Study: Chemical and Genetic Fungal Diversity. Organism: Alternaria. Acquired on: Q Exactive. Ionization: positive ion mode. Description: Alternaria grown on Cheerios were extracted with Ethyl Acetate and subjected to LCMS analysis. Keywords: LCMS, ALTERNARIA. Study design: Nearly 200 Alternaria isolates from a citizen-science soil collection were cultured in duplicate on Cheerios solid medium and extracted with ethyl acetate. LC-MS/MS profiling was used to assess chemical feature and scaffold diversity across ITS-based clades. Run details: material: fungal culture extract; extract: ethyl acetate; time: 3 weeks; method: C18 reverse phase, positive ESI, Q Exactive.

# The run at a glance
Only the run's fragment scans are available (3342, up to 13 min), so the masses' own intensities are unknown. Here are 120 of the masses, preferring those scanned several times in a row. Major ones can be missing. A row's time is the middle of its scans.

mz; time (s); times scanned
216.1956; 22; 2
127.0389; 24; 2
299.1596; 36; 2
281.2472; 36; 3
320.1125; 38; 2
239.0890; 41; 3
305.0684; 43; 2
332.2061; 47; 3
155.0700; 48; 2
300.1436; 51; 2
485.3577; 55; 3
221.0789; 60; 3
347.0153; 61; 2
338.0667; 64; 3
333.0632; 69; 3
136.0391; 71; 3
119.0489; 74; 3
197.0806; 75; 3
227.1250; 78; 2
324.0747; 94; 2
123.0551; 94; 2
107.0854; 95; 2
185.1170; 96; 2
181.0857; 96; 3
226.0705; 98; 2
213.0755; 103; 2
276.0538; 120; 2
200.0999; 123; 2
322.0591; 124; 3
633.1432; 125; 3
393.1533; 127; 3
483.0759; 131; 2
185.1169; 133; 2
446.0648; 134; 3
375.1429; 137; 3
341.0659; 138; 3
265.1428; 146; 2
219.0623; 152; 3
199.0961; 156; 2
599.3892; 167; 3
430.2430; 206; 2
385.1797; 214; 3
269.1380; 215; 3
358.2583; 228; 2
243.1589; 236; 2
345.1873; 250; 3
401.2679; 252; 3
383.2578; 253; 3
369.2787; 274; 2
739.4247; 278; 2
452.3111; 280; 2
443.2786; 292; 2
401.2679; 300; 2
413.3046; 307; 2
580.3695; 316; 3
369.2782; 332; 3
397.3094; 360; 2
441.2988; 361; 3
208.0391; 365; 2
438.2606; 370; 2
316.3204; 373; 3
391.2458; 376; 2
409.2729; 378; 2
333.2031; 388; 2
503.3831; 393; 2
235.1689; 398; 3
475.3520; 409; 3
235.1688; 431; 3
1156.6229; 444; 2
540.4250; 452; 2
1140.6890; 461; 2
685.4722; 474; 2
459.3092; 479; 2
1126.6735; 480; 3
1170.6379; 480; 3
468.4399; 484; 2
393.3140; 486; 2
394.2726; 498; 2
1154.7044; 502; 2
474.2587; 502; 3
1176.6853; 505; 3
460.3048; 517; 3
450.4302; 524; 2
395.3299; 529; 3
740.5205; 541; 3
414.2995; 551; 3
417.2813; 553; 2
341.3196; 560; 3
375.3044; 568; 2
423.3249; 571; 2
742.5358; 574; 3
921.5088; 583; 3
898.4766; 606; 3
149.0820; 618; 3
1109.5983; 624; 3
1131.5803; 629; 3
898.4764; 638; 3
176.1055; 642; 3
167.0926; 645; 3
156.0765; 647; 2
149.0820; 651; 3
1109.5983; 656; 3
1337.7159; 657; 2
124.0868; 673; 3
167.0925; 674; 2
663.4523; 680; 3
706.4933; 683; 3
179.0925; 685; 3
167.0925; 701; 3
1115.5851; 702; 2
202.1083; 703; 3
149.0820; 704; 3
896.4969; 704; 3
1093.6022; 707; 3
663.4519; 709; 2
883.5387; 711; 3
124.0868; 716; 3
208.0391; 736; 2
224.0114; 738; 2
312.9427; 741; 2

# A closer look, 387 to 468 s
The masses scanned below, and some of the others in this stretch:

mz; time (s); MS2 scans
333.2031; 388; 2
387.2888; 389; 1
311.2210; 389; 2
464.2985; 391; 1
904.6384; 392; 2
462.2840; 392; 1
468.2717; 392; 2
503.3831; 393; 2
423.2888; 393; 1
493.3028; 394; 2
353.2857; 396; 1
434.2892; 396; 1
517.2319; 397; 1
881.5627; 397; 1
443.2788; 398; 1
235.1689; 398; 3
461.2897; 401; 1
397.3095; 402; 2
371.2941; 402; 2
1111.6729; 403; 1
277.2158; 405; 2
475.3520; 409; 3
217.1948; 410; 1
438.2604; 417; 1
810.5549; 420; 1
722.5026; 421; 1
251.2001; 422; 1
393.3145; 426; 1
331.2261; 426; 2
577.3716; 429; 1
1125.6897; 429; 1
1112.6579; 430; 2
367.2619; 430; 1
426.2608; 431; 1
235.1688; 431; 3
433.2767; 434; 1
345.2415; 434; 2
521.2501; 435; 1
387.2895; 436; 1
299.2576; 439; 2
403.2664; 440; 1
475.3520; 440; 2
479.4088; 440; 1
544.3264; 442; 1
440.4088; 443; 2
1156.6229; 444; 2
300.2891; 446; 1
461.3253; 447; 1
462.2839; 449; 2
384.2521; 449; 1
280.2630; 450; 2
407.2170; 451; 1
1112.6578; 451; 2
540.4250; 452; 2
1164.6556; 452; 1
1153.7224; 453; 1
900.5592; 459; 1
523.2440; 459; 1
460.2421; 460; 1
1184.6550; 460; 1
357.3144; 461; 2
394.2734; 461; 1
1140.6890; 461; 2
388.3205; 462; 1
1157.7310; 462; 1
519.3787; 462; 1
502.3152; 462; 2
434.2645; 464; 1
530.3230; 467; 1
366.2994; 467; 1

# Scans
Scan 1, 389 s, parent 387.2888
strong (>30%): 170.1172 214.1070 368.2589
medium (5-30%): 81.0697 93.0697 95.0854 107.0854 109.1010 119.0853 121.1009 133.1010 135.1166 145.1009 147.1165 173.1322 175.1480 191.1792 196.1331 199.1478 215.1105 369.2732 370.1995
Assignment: Likely formula C25H38O3 ([M+H]+, ion C25H39O3+).

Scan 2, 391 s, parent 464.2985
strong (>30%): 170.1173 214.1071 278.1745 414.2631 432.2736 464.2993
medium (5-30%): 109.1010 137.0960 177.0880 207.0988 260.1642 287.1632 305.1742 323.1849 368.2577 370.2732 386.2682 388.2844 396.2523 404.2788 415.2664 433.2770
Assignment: Likely formula C26H41NO6 ([M+H]+, ion C26H42NO6+).
Annotated peaks: 109.1010 C8H13+ | 137.0960 C9H13O+ | 170.1173 C9H16NO2+ | 214.1071 C10H16NO4+ | 260.1642 C16H22NO2+ | 278.1745 C16H24NO3+ (C10H18O3 lost) | 287.1632 C18H23O3+ (C8H19NO3 lost) | 305.1742 C18H25O4+ (C8H17NO2 lost) | 323.1849 C18H27O5+ (C8H15NO lost) | 368.2577 C24H34NO2+ | 370.2732 C24H36NO2+ (C2H6O4 lost) | 386.2682 C24H36NO3+ (C2H6O3 lost) | 388.2844 C24H38NO3+ (C2H4O3 lost) | 396.2523 C25H34NO3+ | 404.2788 C24H38NO4+ (C2H4O2 lost) | 414.2631 C25H36NO4+ | 432.2736 C25H38NO5+ (CH4O lost) | 464.2993 C26H42NO6+ precursor

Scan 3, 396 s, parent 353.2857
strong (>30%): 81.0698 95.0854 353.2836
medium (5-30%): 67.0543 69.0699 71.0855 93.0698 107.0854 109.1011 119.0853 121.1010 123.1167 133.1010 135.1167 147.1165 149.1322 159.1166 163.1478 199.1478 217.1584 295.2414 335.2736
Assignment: Fragments with one fitting formula: 163.1478 C12H19+, 149.1322 C11H17+, 147.1165 C11H15+, 135.1167 C10H15+, 133.1010 C10H13+, 123.1167 C9H15+, 121.1010 C9H13+, 119.0853 C9H11+, 109.1011 C8H13+, 107.0854 C8H11+, 95.0854 C7H11+, 93.0698 C7H9+, 81.0698 C6H9+, 71.0855 C5H11+, 69.0699 C5H9+, 67.0543 C5H7+. No formula scored well. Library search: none.

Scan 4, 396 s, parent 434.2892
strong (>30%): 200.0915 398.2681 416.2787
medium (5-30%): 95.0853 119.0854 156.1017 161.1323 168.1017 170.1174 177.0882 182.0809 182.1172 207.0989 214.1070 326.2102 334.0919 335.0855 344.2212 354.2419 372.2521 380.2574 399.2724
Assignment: Composition C25H40NO5+; not identified further.
Annotated peaks: 95.0853 C7H11+ | 119.0854 C9H11+ | 156.1017 C8H14NO2+ | 161.1323 C12H17+ | 168.1017 C9H14NO2+ | 170.1174 C9H16NO2+ | 182.0809 C9H12NO3+ | 182.1172 C10H16NO2+ | 200.0915 C9H14NO4+ | 214.1070 C10H16NO4+ | 344.2212 C21H30NO3+ (C4H10O2 lost) | 354.2419 C23H32NO2+ | 372.2521 C23H34NO3+ (C2H6O2 lost) | 380.2574 C25H34NO2+ (3 H2O lost) | 398.2681 C25H36NO3+ (2 H2O lost) | 416.2787 C25H38NO4+ (H2O lost)

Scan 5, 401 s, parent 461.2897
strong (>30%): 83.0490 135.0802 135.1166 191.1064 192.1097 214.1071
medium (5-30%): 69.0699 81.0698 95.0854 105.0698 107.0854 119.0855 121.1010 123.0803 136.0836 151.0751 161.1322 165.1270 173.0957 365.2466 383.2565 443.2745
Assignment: Composition C27H41O6+; not identified further. A better scan would help confirm this.
Annotated peaks: 69.0699 C5H9+ | 81.0698 C6H9+ | 83.0490 C5H7O+ | 95.0854 C7H11+ | 105.0698 C8H9+ | 107.0854 C8H11+ | 119.0855 C9H11+ | 121.1010 C9H13+ | 123.0803 C8H11O+ | 135.0802 C9H11O+ | 135.1166 C10H15+ | 151.0751 C9H11O2+ | 161.1322 C12H17+ | 165.1270 C11H17O+ | 173.0957 C12H13O+ | 191.1064 C12H15O2+ | 365.2466 C25H33O2+ | 383.2565 C25H35O3+ (C2H6O3 lost)

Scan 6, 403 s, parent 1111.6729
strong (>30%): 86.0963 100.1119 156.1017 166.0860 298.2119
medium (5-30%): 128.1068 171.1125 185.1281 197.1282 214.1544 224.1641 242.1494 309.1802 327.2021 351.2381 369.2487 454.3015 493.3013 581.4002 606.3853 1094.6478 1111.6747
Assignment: Mass differences fit NH3 to 1094.6478. Fragments with one fitting formula: 171.1125 C8H15N2O2+, 156.1017 C8H14NO2+, 128.1068 C7H14NO+, 100.1119 C6H14N+, 86.0963 C5H12N+. Often a marker: 86.0963 (leucine or isoleucine immonium); isomers are possible. No formula scored well. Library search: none.

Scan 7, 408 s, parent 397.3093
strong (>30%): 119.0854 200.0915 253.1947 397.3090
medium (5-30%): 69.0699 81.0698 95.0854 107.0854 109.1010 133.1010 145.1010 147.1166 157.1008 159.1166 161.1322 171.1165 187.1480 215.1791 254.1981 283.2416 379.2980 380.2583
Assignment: Composition C27H41O2+; not identified further.
Structure candidates, most likely first: diosgenin, CC1CCC2(OC1)OC1CC3C4CC=C5CC(O)CCC5(C)C4CCC3(C)C1C2C as [M+H-H2O]+ (24%) | Spirosta-3,5-diene, CC1CCC2(OC1)OC1CC3C4CC=C5C=CCCC5(C)C4CCC3(C)C1C2C as [M+H]+ (7%) | C=C1C2CC3C(CCC4CC(O)CCC43C)C2CC2OC3(CCC(C)CO3)C(C)C12 as [M+H-H2O]+ (4%) | Chlorogenin, CC1CCC2(OC1)OC1CC3C4CC(O)C5CC(O)CCC5(C)C4CCC3(C)C1C2C as [M+H-2H2O]+ (4%) | something else (61%)
Annotated peaks: 69.0699 C5H9+ | 81.0698 C6H9+ | 95.0854 C7H11+ | 107.0854 C8H11+ | 109.1010 C8H13+ | 119.0854 C9H11+ | 133.1010 C10H13+ | 145.1010 C11H13+ | 147.1166 C11H15+ | 157.1008 C12H13+ | 159.1166 C12H15+ | 161.1322 C12H17+ | 171.1165 C13H15+ | 187.1480 C14H19+ | 215.1791 C16H23+ (C11H18O2 lost) | 253.1947 C19H25+ (C8H16O2 lost) | 283.2416 C21H31+ (C6H10O2 lost) | 379.2980 C27H39O+ (H2O lost) | 397.3090 C27H41O2+ precursor

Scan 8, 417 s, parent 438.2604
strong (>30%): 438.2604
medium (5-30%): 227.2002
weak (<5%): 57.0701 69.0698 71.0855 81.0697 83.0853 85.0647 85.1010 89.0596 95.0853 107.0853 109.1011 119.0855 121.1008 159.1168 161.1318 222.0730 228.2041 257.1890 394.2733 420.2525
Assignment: Likely formula C25H37NO4 ([M+Na]+, ion C25H37NNaO4+). This ion alone may not settle the call.
Annotated peaks: 57.0701 C4H9+ | 69.0698 C5H9+ | 71.0855 C5H11+ | 81.0697 C6H9+ | 83.0853 C6H11+ | 85.0647 C5H9O+ | 85.1010 C6H13+ | 95.0853 C7H11+ | 107.0853 C8H11+ | 109.1011 C8H13+ | 119.0855 C9H11+ | 121.1008 C9H13+ | 159.1168 C12H15+ | 161.1318 C12H17+ | 222.0730 C9H13NNaO4+ | 227.2002 C14H27O2+ | 257.1890 C18H25O+ (C7H12NNaO3 lost) | 438.2604 C25H37NNaO4+ precursor

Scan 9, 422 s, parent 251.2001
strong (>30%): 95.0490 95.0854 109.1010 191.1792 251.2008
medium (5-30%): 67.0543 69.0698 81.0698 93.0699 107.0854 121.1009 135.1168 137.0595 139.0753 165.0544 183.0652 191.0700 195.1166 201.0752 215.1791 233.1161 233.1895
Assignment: Likely formula C16H26O2 ([M+H]+, ion C16H27O2+).
Structure candidates for C16H26O2 [M+H]+, most likely first: Sclareolide, CC1(C)CCCC2(C)C1CCC1(C)OC(=O)CC12 (46%) | CC1CCC2C(C)(C)CCCC23OC(=O)CC13C (10%) | CC1CCC2C(C)(C)CCCC23CC(=O)OC13C (8%) | C=C1CCC2C(C)(C)CCCC2(C)C1CC(=O)O (4%) | something else (32%)
Annotated peaks: 67.0543 C5H7+ (C11H20O2 lost) | 69.0698 C5H9+ (C11H18O2 lost) | 81.0698 C6H9+ (C10H18O2 lost) | 93.0699 C7H9+ (C9H18O2 lost) | 95.0490 C6H7O+ (C10H20O lost) | 95.0854 C7H11+ (C9H16O2 lost) | 107.0854 C8H11+ (C8H16O2 lost) | 109.1010 C8H13+ (C8H14O2 lost) | 121.1009 C9H13+ (C7H14O2 lost) | 135.1168 C10H15+ (C6H12O2 lost) | 137.0595 C8H9O2+ (C8H18 lost) | 139.0753 C8H11O2+ (C8H16 lost) | 191.1792 C14H23+ (C2H4O2 lost) | 215.1791 C16H23+ (2 H2O lost) | 233.1895 C16H25O+ (H2O lost) | 251.2008 C16H27O2+ precursor

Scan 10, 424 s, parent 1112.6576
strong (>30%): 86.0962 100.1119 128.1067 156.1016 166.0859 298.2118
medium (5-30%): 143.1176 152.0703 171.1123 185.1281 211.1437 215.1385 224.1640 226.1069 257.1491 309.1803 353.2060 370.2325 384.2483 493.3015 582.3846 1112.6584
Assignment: [M+H]+ of C56H89N9O14; a weak lead is CCC(C)C1C(=O)N(C)C(C(C)CC)C(=O)NCC(=O)N(C)C(C(C)C)C(=O)NC(Cc2ccc(O)cc2)C(=O)OC(C)C(=O)N2CCCCC2C(=O)N(C)C(C(C)C)C(=O)NC(C(C)C)C(=O)N(C)C(CC(=O)O)C(=O)N1C or something close to it. Class: Peptidomimetics.
Annotated peaks: 86.0962 C5H12N+ | 100.1119 C6H14N+ | 128.1067 C7H14NO+ | 143.1176 C7H15N2O+ | 152.0703 C8H10NO2+ | 156.1016 C8H14NO2+ | 166.0859 C9H12NO2+ | 171.1123 C8H15N2O2+ | 185.1281 C9H17N2O2+ | 211.1437 C11H19N2O2+ | 215.1385 C10H19N2O3+ | 224.1640 C13H22NO2+ | 226.1069 C11H16NO4+ | 257.1491 C12H21N2O4+ | 298.2118 C15H28N3O3+ | 309.1803 C16H25N2O4+ | 353.2060 C18H29N2O5+ | 370.2325 C18H32N3O5+ | 384.2483 C19H34N3O5+ | 1112.6584 C56H90N9O14+ precursor

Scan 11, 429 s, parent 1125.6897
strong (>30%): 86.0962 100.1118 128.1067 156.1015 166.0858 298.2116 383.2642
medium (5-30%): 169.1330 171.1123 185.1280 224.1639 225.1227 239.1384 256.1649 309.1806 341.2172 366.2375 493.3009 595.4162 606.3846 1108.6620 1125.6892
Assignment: Likely formula C57H92N10O13 ([M+H]+, ion C57H93N10O13+).
Structure candidates for C57H92N10O13 [M+H]+, most likely first: CCC(C)C1C(=O)N(C)C(C(C)CC)C(=O)NCC(=O)N(C)C(C(C)C)C(=O)NC(Cc2ccc(OC)cc2)C(=O)OC(C)C(=O)N2CCCCC2C(=O)N(C)C(C(C)C)C(=O)NC(C(C)C)C(=O)N(C)C(CC(N)=O)C(=O)N1C (in silico) (11%) | something else (89%)
Annotated peaks: 86.0962 C5H12N+ | 100.1118 C6H14N+ | 128.1067 C7H14NO+ | 156.1015 C8H14NO2+ | 166.0858 C9H12NO2+ | 169.1330 C9H17N2O+ | 171.1123 C8H15N2O2+ | 185.1280 C9H17N2O2+ | 224.1639 C13H22NO2+ | 225.1227 C11H17N2O3+ | 239.1384 C12H19N2O3+ | 256.1649 C12H22N3O3+ | 298.2116 C15H28N3O3+ | 366.2375 C19H32N3O4+ | 1108.6620 C57H90N9O13+ (NH3 lost) | 1125.6892 C57H93N10O13+ precursor

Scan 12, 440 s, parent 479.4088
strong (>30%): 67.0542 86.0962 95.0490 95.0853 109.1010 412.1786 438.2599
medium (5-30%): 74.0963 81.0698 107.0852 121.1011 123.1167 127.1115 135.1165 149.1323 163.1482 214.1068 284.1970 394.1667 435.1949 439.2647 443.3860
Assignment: Fragments with one fitting formula: 163.1482 C12H19+, 149.1323 C11H17+, 135.1165 C10H15+, 127.1115 C8H15O+, 123.1167 C9H15+, 121.1011 C9H13+, 109.1010 C8H13+, 107.0852 C8H11+, 95.0853 C7H11+, 95.0490 C6H7O+, 86.0962 C5H12N+, 81.0698 C6H9+, 74.0963 C4H12N+, 67.0542 C5H7+. Often a marker: 86.0962 (leucine or isoleucine immonium); isomers are possible. No formula scored well. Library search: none.

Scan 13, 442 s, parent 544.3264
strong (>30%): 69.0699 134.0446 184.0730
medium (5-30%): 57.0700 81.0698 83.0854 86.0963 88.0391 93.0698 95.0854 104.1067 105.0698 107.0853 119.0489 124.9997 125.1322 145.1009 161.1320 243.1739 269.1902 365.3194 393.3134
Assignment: Formula candidates: C31H46NO7+, score 0.85. Under C31H46NO7+: assigned product ions: 393.3134 C28H41O+, 365.3194 C27H41+, 269.1902 C19H25O+, 243.1739 C17H23O+, 161.1320 C12H17+, 145.1009 C11H13+, 134.0446 C4H8NO4+, 125.1322 C9H17+, 119.0489 C8H7O+, 107.0853 C8H11+, 105.0698 C8H9+, 104.1067 C5H14NO+, 95.0854 C7H11+, 93.0698 C7H9+, 88.0391 C3H6NO2+, 86.0963 C5H12N+, 83.0854 C6H11+, 81.0698 C6H9+, 69.0699 C5H9+, 57.0700 C4H9+. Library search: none.

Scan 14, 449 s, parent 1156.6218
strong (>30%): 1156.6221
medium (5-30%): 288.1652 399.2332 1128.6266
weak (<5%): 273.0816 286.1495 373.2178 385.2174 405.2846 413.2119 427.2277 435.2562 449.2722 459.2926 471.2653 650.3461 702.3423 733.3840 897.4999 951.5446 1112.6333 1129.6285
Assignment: Mass differences fit CO to 1128.6266, CO2 to 1112.6333. No formula scored well. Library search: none.

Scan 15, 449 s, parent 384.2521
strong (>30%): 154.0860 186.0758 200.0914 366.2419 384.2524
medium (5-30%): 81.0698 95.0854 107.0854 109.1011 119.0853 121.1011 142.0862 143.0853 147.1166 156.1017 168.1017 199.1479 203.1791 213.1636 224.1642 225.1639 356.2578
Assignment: Mass differences fit H2O to 366.2419, CO to 356.2578. Fragments with one fitting formula: 156.1017 C8H14NO2+, 154.0860 C8H12NO2+, 147.1166 C11H15+, 143.0853 C11H11+, 142.0862 C7H12NO2+, 121.1011 C9H13+, 119.0853 C9H11+, 109.1011 C8H13+, 107.0854 C8H11+, 95.0854 C7H11+, 81.0698 C6H9+. No formula scored well. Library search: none.

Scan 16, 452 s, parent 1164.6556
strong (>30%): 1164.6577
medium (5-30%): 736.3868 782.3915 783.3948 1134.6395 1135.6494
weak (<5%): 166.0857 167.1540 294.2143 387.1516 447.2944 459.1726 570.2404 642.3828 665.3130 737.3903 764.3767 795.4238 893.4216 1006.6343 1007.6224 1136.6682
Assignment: Fragments with one fitting formula: 167.1540 C10H19N2+. No formula scored well. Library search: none.

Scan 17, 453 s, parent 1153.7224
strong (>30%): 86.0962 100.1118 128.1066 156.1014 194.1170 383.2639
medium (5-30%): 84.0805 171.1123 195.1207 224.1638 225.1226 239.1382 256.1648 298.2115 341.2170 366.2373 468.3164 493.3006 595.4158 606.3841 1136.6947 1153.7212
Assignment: Likely formula C59H96N10O13 ([M+H]+, ion C59H97N10O13+).
Annotated peaks: 84.0805 C5H10N+ | 86.0962 C5H12N+ | 100.1118 C6H14N+ | 128.1066 C7H14NO+ | 156.1014 C8H14NO2+ | 171.1123 C8H15N2O2+ | 194.1170 C11H16NO2+ | 224.1638 C13H22NO2+ | 225.1226 C11H17N2O3+ | 239.1382 C12H19N2O3+ | 256.1648 C12H22N3O3+ | 298.2115 C15H28N3O3+ | 366.2373 C19H32N3O4+ | 1136.6947 C59H94N9O13+ (NH3 lost) | 1153.7212 C59H97N10O13+ precursor

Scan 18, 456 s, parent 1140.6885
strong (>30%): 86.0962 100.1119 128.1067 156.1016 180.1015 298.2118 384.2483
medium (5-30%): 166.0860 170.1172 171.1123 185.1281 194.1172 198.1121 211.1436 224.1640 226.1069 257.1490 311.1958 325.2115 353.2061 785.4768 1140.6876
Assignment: [M+H]+ of C58H93N9O14; a weak lead is Clavariopsin D, CCC(C)C1C(O)=NCC(=O)N(C)C(C(C)C)C(O)=NC(Cc2ccc(OC)cc2)C(=O)OC(C(C)C)C(=O)N2CCCCC2C(=O)N(C)C(C(C)C)C(O)=NC(C(C)C)C(=O)N(C)C(CC(=O)O)C(=O)N(C)C(C(C)C)C(=O)N1C or something close to it. Class: Peptidomimetics.
Annotated peaks: 86.0962 C5H12N+ | 100.1119 C6H14N+ | 128.1067 C7H14NO+ | 156.1016 C8H14NO2+ | 166.0860 C9H12NO2+ | 170.1172 C9H16NO2+ | 171.1123 C8H15N2O2+ | 180.1015 C10H14NO2+ | 185.1281 C9H17N2O2+ | 194.1172 C11H16NO2+ | 198.1121 C10H16NO3+ | 211.1436 C11H19N2O2+ | 224.1640 C13H22NO2+ | 226.1069 C11H16NO4+ | 257.1490 C12H21N2O4+ | 298.2118 C15H28N3O3+ | 311.1958 C16H27N2O4+ | 325.2115 C17H29N2O4+ | 353.2061 C18H29N2O5+ | 384.2483 C19H34N3O5+ | 1140.6876 C58H94N9O14+ precursor

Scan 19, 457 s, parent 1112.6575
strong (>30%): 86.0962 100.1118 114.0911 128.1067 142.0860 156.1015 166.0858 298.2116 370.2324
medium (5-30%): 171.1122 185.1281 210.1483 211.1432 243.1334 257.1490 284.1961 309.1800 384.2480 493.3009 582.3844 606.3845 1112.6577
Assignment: [M+H]+ of C56H89N9O14; a weak lead is CCC(C)C1C(=O)N(C)C(C(C)CC)C(=O)NCC(=O)N(C)C(C(C)C)C(=O)NC(Cc2ccc(O)cc2)C(=O)OC(C)C(=O)N2CCCCC2C(=O)N(C)C(C(C)C)C(=O)NC(C(C)C)C(=O)N(C)C(CC(=O)O)C(=O)N1C or something close to it.
Annotated peaks: 86.0962 C5H12N+ | 100.1118 C6H14N+ | 114.0911 C6H12NO+ | 128.1067 C7H14NO+ | 142.0860 C7H12NO2+ | 156.1015 C8H14NO2+ | 166.0858 C9H12NO2+ | 171.1122 C8H15N2O2+ | 185.1281 C9H17N2O2+ | 210.1483 C12H20NO2+ | 211.1432 C11H19N2O2+ | 243.1334 C11H19N2O4+ | 257.1490 C12H21N2O4+ | 284.1961 C14H26N3O3+ | 298.2116 C15H28N3O3+ | 309.1800 C16H25N2O4+ | 370.2324 C18H32N3O5+ | 384.2480 C19H34N3O5+ | 1112.6577 C56H90N9O14+ precursor

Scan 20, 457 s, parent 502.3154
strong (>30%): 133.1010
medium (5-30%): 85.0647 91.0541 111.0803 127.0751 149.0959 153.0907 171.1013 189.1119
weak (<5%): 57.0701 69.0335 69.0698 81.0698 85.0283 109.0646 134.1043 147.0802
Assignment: Level 3: C29H40O6 | [M+NH4]+ | C(O)(CO)C1OC(c2ccc(CCC)cc2)OC2C(CCC)OC(c3ccc(CCC)cc3)OC12 or isomer.
Annotated peaks: 85.0647 C5H9O+ | 91.0541 C7H7+ | 109.0646 C7H9O+ | 133.1010 C10H13+ | 147.0802 C10H11O+ | 149.0959 C10H13O+ | 153.0907 C9H13O2+ | 171.1013 C9H15O3+ | 189.1119 C9H17O4+

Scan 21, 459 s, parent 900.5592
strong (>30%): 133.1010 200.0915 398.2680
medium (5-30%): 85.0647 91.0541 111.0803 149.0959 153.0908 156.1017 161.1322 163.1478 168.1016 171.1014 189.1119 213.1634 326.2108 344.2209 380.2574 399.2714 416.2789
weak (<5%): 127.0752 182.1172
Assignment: Fragments with one fitting formula: 171.1014 C9H15O3+, 163.1478 C12H19+, 161.1322 C12H17+, 156.1017 C8H14NO2+, 149.0959 C10H13O+, 133.1010 C10H13+, 111.0803 C7H11O+, 91.0541 C7H7+, 85.0647 C5H9O+. No formula scored well. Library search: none.

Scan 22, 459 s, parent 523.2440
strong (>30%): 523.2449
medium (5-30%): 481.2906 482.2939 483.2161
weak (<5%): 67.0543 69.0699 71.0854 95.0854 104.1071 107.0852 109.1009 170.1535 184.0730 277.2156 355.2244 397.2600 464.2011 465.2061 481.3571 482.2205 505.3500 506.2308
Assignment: Elutes with scan 20, and together they fit one molecule, C29H40O6, as [M+NH4]+ there and [M+K]+ here. Without that clue: Best ion formula, uncertain: C32H36NaO5+. This ion alone may not settle the call.

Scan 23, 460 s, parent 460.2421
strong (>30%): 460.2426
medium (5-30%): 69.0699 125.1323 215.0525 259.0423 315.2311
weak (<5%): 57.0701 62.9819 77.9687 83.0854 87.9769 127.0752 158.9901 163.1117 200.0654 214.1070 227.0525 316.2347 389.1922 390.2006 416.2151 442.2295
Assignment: Fragments with one fitting formula: 163.1117 C11H15O+, 127.0752 C7H11O2+, 125.1323 C9H17+, 83.0854 C6H11+, 69.0699 C5H9+, 57.0701 C4H9+. No formula scored well. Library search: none.

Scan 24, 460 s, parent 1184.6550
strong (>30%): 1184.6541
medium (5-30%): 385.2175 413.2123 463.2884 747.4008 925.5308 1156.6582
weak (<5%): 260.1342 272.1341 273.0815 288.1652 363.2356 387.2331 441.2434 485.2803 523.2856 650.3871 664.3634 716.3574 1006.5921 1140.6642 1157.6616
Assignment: Appears at about the same time as scan 18, and the two masses fit one molecule, C58H93N9O14, as [M+H]+ there and [M+2Na-H]+ here. Going by this scan only: Mass differences fit CO to 1156.6582, CO2 to 1140.6642. No formula scored well. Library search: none.

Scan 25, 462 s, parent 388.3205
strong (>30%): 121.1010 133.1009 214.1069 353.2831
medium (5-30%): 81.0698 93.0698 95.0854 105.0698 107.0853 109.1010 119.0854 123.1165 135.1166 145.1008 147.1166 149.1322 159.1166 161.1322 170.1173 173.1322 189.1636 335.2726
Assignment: Likely formula C25H38O2 ([M+NH4]+, ion C25H42NO2+).
Annotated peaks: 81.0698 C6H9+ | 93.0698 C7H9+ | 95.0854 C7H11+ | 105.0698 C8H9+ | 107.0853 C8H11+ | 109.1010 C8H13+ | 119.0854 C9H11+ | 121.1010 C9H13+ | 123.1165 C9H15+ | 133.1009 C10H13+ | 135.1166 C10H15+ | 145.1008 C11H13+ | 147.1166 C11H15+ | 149.1322 C11H17+ | 159.1166 C12H15+ | 161.1322 C12H17+ | 170.1173 C9H16NO2+ | 173.1322 C13H17+ | 189.1636 C14H21+ (C11H21NO2 lost) | 335.2726 C25H35+ (2 H2O + NH3 lost) | 353.2831 C25H37O+ (H2O + NH3 lost)

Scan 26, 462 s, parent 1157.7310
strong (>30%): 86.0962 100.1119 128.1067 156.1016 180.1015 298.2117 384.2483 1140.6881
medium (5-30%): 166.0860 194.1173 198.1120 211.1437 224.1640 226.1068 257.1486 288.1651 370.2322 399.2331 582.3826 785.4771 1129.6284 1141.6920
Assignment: Fragments with one fitting formula: 156.1016 C8H14NO2+, 128.1067 C7H14NO+, 100.1119 C6H14N+, 86.0962 C5H12N+. Often a marker: 86.0962 (leucine or isoleucine immonium); isomers are possible. No formula scored well. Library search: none.

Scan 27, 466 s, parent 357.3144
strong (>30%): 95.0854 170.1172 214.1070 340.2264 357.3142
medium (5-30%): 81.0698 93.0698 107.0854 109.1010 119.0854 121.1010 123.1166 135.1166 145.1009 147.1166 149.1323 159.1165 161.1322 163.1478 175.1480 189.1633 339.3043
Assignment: Likely formula C25H40O ([M+H]+, ion C25H41O+).
Annotated peaks: 81.0698 C6H9+ | 93.0698 C7H9+ | 95.0854 C7H11+ | 107.0854 C8H11+ | 109.1010 C8H13+ | 119.0854 C9H11+ | 121.1010 C9H13+ | 123.1166 C9H15+ | 135.1166 C10H15+ | 145.1009 C11H13+ | 147.1166 C11H15+ | 149.1323 C11H17+ | 159.1165 C12H15+ (C13H26O lost) | 161.1322 C12H17+ (C13H24O lost) | 163.1478 C12H19+ (C13H22O lost) | 175.1480 C13H19+ (C12H22O lost) | 189.1633 C14H21+ (C11H20O lost) | 339.3043 C25H39+ (H2O lost) | 357.3142 C25H41O+ precursor

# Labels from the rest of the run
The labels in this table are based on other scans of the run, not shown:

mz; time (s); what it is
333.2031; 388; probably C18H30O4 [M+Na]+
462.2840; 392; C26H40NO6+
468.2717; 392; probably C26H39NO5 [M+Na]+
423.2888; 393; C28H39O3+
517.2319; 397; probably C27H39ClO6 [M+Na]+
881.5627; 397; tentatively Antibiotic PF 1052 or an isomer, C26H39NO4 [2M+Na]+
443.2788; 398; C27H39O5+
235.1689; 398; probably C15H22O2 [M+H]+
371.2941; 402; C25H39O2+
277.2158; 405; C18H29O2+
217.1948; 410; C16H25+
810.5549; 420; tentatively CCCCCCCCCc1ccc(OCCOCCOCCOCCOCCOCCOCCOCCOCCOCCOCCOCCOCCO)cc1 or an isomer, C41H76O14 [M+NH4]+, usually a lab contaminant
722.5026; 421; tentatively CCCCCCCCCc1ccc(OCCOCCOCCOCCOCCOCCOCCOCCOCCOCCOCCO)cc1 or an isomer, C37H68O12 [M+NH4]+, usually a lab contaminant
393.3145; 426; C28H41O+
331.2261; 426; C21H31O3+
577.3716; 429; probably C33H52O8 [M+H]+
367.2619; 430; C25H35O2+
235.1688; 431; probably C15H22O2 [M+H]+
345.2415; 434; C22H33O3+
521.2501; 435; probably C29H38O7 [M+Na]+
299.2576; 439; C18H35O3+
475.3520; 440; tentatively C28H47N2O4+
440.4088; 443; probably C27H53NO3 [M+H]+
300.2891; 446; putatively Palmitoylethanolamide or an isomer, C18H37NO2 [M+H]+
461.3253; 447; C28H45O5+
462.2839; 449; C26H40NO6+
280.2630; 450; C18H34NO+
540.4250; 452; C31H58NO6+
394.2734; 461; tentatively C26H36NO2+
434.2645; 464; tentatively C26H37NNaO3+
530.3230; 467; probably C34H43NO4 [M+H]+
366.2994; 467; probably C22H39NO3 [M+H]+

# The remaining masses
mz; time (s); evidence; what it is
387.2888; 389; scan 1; probably C25H38O3 [M+H]+
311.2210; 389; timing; probably [M+H]+ of the molecule that gives 333.2031 (C18H30O4)
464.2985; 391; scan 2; probably C26H41NO6 [M+H]+
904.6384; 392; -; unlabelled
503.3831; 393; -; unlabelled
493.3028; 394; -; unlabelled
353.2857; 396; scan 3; unlabelled
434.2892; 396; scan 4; C25H40NO5+
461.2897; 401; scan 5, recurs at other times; probably C27H41O6+ (perhaps background, or a peak's tail)
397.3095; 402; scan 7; C27H41O2+
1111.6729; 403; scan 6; unlabelled
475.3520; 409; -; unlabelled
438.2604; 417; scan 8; probably C25H37NO4 [M+Na]+
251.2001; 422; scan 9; probably C16H26O2 [M+H]+
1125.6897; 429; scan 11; probably C57H92N10O13 [M+H]+
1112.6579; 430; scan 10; tentatively CCC(C)C1C(=O)N(C)C(C(C)CC)C(=O)NCC(=O)N(C)C(C(C)C)C(=O)NC(Cc2ccc(O)cc2)C(=O)OC(C)C(=O)N2CCCCC2C(=O)N(C)C(C(C)C)C(=O)NC(C(C)C)C(=O)N(C)C(CC(=O)O)C(=O)N1C or an isomer, C56H89N9O14 [M+H]+
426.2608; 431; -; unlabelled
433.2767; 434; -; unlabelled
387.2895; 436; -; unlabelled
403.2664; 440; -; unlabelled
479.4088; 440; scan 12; unlabelled
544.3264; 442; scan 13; unlabelled
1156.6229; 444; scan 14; unlabelled
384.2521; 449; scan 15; unlabelled
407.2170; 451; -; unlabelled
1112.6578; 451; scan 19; tentatively CCC(C)C1C(=O)N(C)C(C(C)CC)C(=O)NCC(=O)N(C)C(C(C)C)C(=O)NC(Cc2ccc(O)cc2)C(=O)OC(C)C(=O)N2CCCCC2C(=O)N(C)C(C(C)C)C(=O)NC(C(C)C)C(=O)N(C)C(CC(=O)O)C(=O)N1C or an isomer, C56H89N9O14 [M+H]+
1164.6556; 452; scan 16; unlabelled
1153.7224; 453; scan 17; probably C59H96N10O13 [M+H]+
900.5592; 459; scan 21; unlabelled
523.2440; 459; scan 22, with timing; tentatively C32H36NaO5+, though it may just be [M+K]+ of the molecule that gives 502.3152 (C29H40O6)
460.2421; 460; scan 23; unlabelled
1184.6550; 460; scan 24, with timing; probably [M+2Na-H]+ of the molecule that gives 1140.6890 (tentatively Clavariopsin D or an isomer)
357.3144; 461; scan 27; probably C25H40O [M+H]+
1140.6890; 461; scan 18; tentatively Clavariopsin D or an isomer, C58H93N9O14 [M+H]+
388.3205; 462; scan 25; probably C25H38O2 [M+NH4]+
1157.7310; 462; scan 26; unlabelled
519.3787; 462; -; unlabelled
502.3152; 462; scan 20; tentatively CCCc1ccc(C2OC(C(O)CO)C3OC(c4ccc(CCC)cc4)OC(CCC)C3O2)cc1 or an isomer, C29H40O6 [M+NH4]+

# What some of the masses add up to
- At 388 s, 2 masses probably come from one molecule, C18H30O4: 333.2031 [M+Na]+ and 311.2210 [M+H]+.
- At 461 s, 2 masses probably come from one molecule, tentatively Clavariopsin D or an isomer (C58H93N9O14): 1140.6890 [M+H]+ and 1184.6550 [M+2Na-H]+.